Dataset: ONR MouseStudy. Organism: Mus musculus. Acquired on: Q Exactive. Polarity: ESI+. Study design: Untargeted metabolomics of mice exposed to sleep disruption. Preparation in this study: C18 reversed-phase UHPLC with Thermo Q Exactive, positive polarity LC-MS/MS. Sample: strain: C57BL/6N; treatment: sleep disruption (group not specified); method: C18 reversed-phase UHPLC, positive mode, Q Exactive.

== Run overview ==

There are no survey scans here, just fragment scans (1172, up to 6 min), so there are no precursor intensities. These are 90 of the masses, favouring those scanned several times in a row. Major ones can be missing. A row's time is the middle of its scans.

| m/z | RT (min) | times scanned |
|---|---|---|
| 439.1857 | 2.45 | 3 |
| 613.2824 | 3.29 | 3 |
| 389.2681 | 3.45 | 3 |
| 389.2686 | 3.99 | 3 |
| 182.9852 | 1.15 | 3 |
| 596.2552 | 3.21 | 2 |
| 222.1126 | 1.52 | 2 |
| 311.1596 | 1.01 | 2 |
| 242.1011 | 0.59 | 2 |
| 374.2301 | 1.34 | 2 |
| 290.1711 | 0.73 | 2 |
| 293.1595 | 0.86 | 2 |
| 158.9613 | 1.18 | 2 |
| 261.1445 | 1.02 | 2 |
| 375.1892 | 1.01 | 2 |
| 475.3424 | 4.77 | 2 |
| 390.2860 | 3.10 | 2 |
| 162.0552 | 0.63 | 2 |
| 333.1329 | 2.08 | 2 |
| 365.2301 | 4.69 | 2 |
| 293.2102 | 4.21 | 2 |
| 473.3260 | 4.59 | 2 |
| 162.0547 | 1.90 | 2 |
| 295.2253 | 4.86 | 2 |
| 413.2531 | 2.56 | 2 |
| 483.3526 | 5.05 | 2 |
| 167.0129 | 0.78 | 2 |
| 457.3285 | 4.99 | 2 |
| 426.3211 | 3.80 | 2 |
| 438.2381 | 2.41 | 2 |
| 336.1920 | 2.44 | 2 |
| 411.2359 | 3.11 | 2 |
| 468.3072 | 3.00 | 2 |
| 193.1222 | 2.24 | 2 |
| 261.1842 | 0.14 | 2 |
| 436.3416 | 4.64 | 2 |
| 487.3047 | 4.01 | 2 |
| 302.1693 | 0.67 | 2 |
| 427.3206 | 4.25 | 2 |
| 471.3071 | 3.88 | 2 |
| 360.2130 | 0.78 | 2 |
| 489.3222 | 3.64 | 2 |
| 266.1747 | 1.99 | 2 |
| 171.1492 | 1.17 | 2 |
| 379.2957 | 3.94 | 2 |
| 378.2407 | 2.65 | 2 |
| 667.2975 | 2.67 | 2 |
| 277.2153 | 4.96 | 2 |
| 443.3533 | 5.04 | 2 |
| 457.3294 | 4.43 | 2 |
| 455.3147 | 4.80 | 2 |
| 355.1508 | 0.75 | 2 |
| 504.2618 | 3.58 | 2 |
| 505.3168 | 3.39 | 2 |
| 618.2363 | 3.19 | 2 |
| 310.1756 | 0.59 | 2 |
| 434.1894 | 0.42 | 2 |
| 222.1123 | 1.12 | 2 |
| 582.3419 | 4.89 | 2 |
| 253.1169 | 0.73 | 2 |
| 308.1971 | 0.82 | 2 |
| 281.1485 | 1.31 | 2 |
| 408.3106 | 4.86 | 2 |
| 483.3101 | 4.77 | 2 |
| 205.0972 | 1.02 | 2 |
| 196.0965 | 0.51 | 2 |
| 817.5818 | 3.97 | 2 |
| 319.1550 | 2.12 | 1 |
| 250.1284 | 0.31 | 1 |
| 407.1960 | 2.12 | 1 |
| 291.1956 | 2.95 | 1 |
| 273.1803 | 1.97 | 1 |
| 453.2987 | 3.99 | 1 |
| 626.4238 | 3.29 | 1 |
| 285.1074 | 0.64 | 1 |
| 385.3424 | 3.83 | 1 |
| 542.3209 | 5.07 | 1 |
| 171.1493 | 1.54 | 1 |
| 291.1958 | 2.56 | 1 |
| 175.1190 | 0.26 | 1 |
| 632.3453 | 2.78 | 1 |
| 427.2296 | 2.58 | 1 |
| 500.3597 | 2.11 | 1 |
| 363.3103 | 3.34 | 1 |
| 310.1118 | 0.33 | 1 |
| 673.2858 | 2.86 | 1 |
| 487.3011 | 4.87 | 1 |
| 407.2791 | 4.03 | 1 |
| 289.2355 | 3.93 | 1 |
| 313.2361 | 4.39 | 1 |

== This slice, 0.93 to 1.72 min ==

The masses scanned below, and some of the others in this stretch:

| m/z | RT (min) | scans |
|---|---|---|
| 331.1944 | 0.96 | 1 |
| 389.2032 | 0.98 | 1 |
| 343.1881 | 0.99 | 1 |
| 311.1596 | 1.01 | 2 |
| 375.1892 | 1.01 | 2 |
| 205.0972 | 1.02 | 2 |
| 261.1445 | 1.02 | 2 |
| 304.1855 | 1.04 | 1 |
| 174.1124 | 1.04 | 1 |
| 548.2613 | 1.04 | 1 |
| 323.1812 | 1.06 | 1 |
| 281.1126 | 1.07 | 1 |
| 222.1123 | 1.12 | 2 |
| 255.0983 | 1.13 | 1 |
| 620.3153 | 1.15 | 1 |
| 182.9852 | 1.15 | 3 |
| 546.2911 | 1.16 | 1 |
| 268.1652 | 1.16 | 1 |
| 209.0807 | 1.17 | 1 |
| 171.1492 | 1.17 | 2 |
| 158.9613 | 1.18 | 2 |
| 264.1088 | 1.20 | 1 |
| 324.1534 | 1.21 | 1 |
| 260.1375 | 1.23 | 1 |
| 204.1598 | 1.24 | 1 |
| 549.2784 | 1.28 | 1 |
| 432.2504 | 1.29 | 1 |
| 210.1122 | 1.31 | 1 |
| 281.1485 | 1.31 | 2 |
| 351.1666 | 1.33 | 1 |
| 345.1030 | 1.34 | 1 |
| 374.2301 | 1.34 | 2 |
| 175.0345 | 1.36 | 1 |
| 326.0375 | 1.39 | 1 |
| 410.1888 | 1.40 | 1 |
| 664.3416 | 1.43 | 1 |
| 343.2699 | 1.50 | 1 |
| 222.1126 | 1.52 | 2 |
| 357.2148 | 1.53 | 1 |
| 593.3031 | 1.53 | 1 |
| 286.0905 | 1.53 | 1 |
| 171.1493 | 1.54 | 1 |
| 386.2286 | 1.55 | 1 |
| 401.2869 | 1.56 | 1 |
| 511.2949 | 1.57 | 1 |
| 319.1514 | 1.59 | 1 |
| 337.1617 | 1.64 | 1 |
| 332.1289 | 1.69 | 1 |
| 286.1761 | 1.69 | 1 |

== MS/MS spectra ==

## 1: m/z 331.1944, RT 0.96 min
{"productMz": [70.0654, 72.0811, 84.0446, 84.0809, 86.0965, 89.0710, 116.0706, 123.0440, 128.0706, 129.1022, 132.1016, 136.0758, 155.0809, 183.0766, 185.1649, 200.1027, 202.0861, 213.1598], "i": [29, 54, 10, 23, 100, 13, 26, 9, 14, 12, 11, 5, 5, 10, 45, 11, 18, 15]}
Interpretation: Likely formula C14H26N4O5 ([M+H]+, ion C14H27N4O5+). Estimated probability 0.89.
Possible structures for C14H26N4O5 [M+H]+ (probability): Gln-Ala-Ile, CCC(C)C(NC(=O)C(C)NC(=O)C(N)CCC(N)=O)C(=O)O (0.06); Gln-Ala-Leu, CC(C)CC(NC(=O)C(C)NC(=O)C(N)CCC(N)=O)C(=O)O (0.05); not listed (0.89)

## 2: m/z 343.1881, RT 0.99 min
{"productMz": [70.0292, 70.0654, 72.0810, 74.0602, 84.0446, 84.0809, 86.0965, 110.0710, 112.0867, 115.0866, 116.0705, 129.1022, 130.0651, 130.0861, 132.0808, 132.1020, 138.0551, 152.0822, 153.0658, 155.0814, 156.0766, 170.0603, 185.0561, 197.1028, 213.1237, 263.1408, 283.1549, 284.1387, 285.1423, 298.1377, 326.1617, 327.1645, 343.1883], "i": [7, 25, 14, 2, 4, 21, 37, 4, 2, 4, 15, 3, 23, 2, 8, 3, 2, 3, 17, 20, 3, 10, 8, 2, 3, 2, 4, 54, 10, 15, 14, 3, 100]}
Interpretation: Likely formula C17H22N6O2 ([M+H]+, ion C17H23N6O2+). Estimated probability 0.91.
Possible structures for C17H22N6O2 [M+H]+ (probability): NC(N)=NCCCC1NC(=O)C(Cc2c[nH]c3ccccc23)NC1=O (0.50); not listed (0.50)

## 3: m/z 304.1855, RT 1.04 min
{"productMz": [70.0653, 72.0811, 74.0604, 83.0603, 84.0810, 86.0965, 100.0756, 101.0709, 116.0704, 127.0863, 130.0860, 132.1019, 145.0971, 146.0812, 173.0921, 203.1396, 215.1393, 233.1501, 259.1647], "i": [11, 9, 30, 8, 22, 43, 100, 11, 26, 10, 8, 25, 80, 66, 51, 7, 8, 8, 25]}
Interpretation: Likely formula C13H25N3O5 ([M+H]+, ion C13H26N3O5+). Estimated probability 0.97.

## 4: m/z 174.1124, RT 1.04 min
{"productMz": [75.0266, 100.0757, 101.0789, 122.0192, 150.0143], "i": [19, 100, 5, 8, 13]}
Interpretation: Likely formula C8H15NO3 ([M+H]+, ion C8H16NO3+). Estimated probability 0.81.

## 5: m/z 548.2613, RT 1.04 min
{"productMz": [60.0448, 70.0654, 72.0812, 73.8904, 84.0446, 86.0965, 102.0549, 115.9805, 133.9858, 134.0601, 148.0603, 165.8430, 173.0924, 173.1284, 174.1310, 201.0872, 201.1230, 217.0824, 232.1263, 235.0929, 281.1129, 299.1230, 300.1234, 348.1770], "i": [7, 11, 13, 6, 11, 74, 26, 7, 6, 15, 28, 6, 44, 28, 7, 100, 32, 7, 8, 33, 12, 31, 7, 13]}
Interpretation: Small ions: 102.0549 C4H8NO2+, 86.0965 C5H12N+, 84.0446 C4H6NO+, 72.0812 C4H10N+, 70.0654 C4H8N+.

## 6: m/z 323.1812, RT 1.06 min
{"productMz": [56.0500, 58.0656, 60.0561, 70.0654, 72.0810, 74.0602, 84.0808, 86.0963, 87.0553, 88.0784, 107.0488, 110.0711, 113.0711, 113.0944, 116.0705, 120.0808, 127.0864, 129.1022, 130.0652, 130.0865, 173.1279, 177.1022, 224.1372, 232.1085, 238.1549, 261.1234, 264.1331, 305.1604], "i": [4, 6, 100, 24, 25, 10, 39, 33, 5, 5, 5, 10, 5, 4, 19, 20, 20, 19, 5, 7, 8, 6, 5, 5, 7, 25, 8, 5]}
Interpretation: Tentative composition C13H27N2O7+. Another ion of the same compound would help confirm this. Estimated probability 0.65.

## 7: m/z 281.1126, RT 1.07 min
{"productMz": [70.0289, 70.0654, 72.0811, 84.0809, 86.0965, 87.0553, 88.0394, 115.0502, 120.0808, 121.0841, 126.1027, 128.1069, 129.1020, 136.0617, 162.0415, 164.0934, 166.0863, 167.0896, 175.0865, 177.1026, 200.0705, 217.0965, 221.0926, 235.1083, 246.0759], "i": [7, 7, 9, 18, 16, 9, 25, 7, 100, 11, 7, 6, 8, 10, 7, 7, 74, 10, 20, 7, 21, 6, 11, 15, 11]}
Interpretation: Level 3: C13H16N2O5 | [M+H]+ | Asp-Phe or isomer | NC(CC(=O)O)C(=O)NC(Cc1ccccc1)C(=O)O

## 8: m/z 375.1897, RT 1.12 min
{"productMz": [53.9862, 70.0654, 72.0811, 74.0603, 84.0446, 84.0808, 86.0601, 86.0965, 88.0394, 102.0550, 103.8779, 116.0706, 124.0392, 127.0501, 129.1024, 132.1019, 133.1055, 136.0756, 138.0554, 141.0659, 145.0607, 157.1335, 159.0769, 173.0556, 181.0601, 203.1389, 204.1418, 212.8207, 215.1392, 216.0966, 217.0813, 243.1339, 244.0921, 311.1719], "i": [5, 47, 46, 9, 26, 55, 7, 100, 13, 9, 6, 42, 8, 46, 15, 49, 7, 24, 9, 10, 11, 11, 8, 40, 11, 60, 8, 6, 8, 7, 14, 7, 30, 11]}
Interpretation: Peaks explained: 203.1389 C9H19N2O3+, 132.1019 C6H14NO2+, 86.0965 C5H12N+, 84.0808 C5H10N+. Likely formula C15H26N4O7 ([M+H]+, ion C15H27N4O7+). Estimated probability 0.97.

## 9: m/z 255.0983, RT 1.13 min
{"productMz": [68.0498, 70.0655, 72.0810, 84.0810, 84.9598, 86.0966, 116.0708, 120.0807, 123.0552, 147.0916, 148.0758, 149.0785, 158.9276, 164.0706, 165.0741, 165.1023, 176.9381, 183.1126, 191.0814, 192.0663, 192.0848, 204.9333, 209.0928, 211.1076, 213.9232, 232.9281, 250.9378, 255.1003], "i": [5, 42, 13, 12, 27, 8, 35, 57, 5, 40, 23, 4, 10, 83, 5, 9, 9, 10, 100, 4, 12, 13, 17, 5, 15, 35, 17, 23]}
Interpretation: Peaks explained: 191.0814 C10H11N2O2+, 164.0706 C9H10NO2+, 147.0916 C9H11N2+, 120.0807 C8H10N+, 116.0708 C5H10NO2+, 70.0655 C4H8N+. The ion is C11H15N2O5+. Estimated probability 0.99. Likely class: Carboxylic acids and derivatives.

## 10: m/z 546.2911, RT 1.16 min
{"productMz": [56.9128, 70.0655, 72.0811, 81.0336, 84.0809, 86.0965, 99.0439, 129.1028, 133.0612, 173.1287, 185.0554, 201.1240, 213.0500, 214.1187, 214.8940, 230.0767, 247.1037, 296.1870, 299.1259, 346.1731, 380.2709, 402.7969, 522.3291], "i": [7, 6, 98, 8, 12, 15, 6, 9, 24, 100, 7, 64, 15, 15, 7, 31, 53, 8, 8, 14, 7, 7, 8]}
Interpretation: Tentative composition C22H40N7O9+. A better scan would help confirm this. Estimated probability 0.61.

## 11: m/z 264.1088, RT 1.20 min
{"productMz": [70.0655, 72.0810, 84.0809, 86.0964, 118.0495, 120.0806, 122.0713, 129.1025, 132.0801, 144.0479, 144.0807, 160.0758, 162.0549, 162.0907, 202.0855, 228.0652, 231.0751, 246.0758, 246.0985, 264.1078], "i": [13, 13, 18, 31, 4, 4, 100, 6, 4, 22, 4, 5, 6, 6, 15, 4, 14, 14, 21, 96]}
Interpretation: Tentative composition C11H14N5O3+. Estimated probability 0.58.

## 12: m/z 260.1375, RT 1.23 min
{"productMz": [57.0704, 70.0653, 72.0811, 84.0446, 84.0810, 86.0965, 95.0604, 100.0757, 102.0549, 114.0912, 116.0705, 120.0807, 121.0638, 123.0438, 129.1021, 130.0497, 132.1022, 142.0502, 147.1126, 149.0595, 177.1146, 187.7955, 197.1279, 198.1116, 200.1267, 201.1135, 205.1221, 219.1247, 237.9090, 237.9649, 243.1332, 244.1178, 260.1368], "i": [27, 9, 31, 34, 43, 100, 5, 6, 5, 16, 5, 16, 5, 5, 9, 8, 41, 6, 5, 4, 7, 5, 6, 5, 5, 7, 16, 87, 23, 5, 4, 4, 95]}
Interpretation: Likely formula C12H19N3O2 ([M+Na]+, ion C12H19N3NaO2+). Another ion of the same compound would help confirm this. Estimated probability 0.71.

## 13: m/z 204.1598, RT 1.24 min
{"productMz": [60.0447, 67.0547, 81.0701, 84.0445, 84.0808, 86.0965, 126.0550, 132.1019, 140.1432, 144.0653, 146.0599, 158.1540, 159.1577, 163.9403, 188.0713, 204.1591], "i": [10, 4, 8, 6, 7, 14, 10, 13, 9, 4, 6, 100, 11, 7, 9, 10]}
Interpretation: Likely formula C10H21NO3 ([M+H]+, ion C10H22NO3+). Estimated probability 0.90. Likely class: Carboxylic acids and derivatives.
Possible structures for C10H21NO3 [M+H]+ (probability): NC(CCCCCCCCO)C(=O)O (in silico) (0.16); 2-amino-3-hydroxydecanoic acid, CCCCCCCC(O)C(N)C(=O)O (0.05); not listed (0.79)

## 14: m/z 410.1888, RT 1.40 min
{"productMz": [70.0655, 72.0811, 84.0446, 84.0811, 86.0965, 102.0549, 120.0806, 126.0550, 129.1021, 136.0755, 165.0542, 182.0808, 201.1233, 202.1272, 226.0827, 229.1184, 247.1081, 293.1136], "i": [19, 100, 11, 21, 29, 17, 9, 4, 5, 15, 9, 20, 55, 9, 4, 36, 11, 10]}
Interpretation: Likely formula C19H27N3O7 ([M+H]+, ion C19H28N3O7+). Estimated probability 0.98.
Possible structures for C19H27N3O7 [M+H]+ (probability): Val-Glu-Tyr, CC(C)C(N)C(=O)NC(CCC(=O)O)C(=O)NC(Cc1ccc(O)cc1)C(=O)O (0.48); Glu-Val-Tyr, CC(C)C(NC(=O)C(N)CCC(=O)O)C(=O)NC(Cc1ccc(O)cc1)C(=O)O (0.08); not listed (0.44)

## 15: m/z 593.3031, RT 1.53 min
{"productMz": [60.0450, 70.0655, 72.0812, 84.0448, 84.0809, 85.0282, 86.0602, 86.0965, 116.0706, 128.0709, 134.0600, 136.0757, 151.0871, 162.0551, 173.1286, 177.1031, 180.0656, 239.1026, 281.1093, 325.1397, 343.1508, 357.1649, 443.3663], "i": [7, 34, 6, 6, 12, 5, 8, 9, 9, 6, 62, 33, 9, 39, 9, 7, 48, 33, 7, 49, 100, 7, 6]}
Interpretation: Small ions: 116.0706 C5H10NO2+, 86.0965 C5H12N+, 86.0602 C4H8NO+, 84.0809 C5H10N+, 70.0655 C4H8N+.

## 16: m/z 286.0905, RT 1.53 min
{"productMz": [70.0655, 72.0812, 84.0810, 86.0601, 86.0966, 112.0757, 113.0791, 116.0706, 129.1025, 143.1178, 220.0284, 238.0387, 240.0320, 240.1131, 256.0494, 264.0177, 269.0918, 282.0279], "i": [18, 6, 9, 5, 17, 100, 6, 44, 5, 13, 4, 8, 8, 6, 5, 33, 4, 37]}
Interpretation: Small ions: 116.0706 C5H10NO2+, 86.0966 C5H12N+, 84.0810 C5H10N+, 72.0812 C4H10N+, 70.0655 C4H8N+.

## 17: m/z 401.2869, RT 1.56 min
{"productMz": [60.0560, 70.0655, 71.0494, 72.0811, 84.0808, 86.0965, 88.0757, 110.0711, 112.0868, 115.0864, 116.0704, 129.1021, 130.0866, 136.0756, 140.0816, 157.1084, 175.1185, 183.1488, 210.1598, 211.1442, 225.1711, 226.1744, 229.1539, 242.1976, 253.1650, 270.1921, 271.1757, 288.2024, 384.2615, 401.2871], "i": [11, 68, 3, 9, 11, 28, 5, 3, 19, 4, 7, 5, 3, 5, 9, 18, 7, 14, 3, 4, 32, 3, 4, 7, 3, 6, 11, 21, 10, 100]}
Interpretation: Likely formula C18H36N6O4 ([M+H]+, ion C18H37N6O4+). Estimated probability 0.98. Likely class: Polypeptides.
Possible structures for C18H36N6O4 [M+H]+ (probability): Arg-Ile-Ile, CCC(C)C(NC(=O)C(NC(=O)C(N)CCCN=C(N)N)C(C)CC)C(=O)O (0.08); Arg-Ile-Leu, CCC(C)C(NC(=O)C(N)CCCN=C(N)N)C(=O)NC(CC(C)C)C(=O)O (0.04); Arg-Leu-Ile, CCC(C)C(NC(=O)C(CC(C)C)NC(=O)C(N)CCCN=C(N)N)C(=O)O (0.04); not listed (0.84)

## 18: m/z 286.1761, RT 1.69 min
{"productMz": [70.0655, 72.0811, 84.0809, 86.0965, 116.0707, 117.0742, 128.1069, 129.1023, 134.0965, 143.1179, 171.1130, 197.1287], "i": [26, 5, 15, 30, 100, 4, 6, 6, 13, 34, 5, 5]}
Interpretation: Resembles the [M+H]+ spectrum of Valylproline (CC(C)C(N)C(=O)N1CCCC1C(=O)O, m/z 215.1390); the precursor differs by +C3H5NO. So [M+H]+ of C13H23N3O4. The formula is firmer than the structure.

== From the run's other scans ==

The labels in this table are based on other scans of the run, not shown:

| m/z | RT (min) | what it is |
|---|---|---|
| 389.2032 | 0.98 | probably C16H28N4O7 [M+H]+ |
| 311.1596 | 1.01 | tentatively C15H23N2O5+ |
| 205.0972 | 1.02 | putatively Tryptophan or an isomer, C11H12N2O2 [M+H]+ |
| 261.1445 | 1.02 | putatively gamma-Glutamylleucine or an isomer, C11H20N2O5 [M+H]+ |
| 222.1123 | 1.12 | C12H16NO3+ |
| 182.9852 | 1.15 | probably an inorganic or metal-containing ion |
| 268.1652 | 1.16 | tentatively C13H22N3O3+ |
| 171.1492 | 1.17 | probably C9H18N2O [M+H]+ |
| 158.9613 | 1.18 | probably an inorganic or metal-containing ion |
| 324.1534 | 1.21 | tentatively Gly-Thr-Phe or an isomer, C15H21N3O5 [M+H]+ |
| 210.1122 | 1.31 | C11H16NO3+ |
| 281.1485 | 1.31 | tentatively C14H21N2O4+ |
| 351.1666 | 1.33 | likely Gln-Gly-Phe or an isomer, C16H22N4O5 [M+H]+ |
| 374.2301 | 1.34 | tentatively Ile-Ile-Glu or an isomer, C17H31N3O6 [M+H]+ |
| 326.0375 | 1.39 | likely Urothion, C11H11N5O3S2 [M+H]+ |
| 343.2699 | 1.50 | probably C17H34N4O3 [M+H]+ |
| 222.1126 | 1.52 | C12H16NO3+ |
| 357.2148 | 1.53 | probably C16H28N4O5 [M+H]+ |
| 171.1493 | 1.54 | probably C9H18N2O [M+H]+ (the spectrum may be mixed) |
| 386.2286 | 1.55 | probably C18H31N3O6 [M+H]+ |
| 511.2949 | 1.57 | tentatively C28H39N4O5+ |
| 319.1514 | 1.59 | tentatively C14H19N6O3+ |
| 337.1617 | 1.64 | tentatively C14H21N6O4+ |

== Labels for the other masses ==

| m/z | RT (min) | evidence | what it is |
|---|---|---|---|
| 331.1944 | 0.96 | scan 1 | probably C14H26N4O5 [M+H]+ |
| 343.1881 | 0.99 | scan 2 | probably C17H22N6O2 [M+H]+ |
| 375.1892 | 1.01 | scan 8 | probably C15H26N4O7 [M+H]+ |
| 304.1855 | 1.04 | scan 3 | probably C13H25N3O5 [M+H]+ |
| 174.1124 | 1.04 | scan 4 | probably C8H15NO3 [M+H]+ |
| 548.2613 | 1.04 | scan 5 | unassigned |
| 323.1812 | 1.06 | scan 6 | tentatively C13H27N2O7+ |
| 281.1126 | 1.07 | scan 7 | tentatively Asp-Phe or an isomer, C13H16N2O5 [M+H]+ |
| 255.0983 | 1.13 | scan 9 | C11H15N2O5+ |
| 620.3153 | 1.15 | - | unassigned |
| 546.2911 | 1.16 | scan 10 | tentatively C22H40N7O9+ |
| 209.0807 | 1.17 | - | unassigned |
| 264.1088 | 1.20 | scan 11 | tentatively C11H14N5O3+ |
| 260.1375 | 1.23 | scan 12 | probably C12H19N3O2 [M+Na]+ |
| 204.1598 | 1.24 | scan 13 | probably C10H21NO3 [M+H]+ |
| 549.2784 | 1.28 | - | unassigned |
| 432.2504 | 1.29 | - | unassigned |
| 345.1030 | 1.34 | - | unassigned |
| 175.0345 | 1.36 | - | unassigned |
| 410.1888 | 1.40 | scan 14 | probably C19H27N3O7 [M+H]+ |
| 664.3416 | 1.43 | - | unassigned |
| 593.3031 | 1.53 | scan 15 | unassigned |
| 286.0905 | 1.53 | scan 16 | unassigned |
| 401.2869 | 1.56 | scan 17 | probably C18H36N6O4 [M+H]+ |
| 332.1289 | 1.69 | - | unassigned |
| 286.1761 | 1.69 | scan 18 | probably C13H23N3O4 [M+H]+ |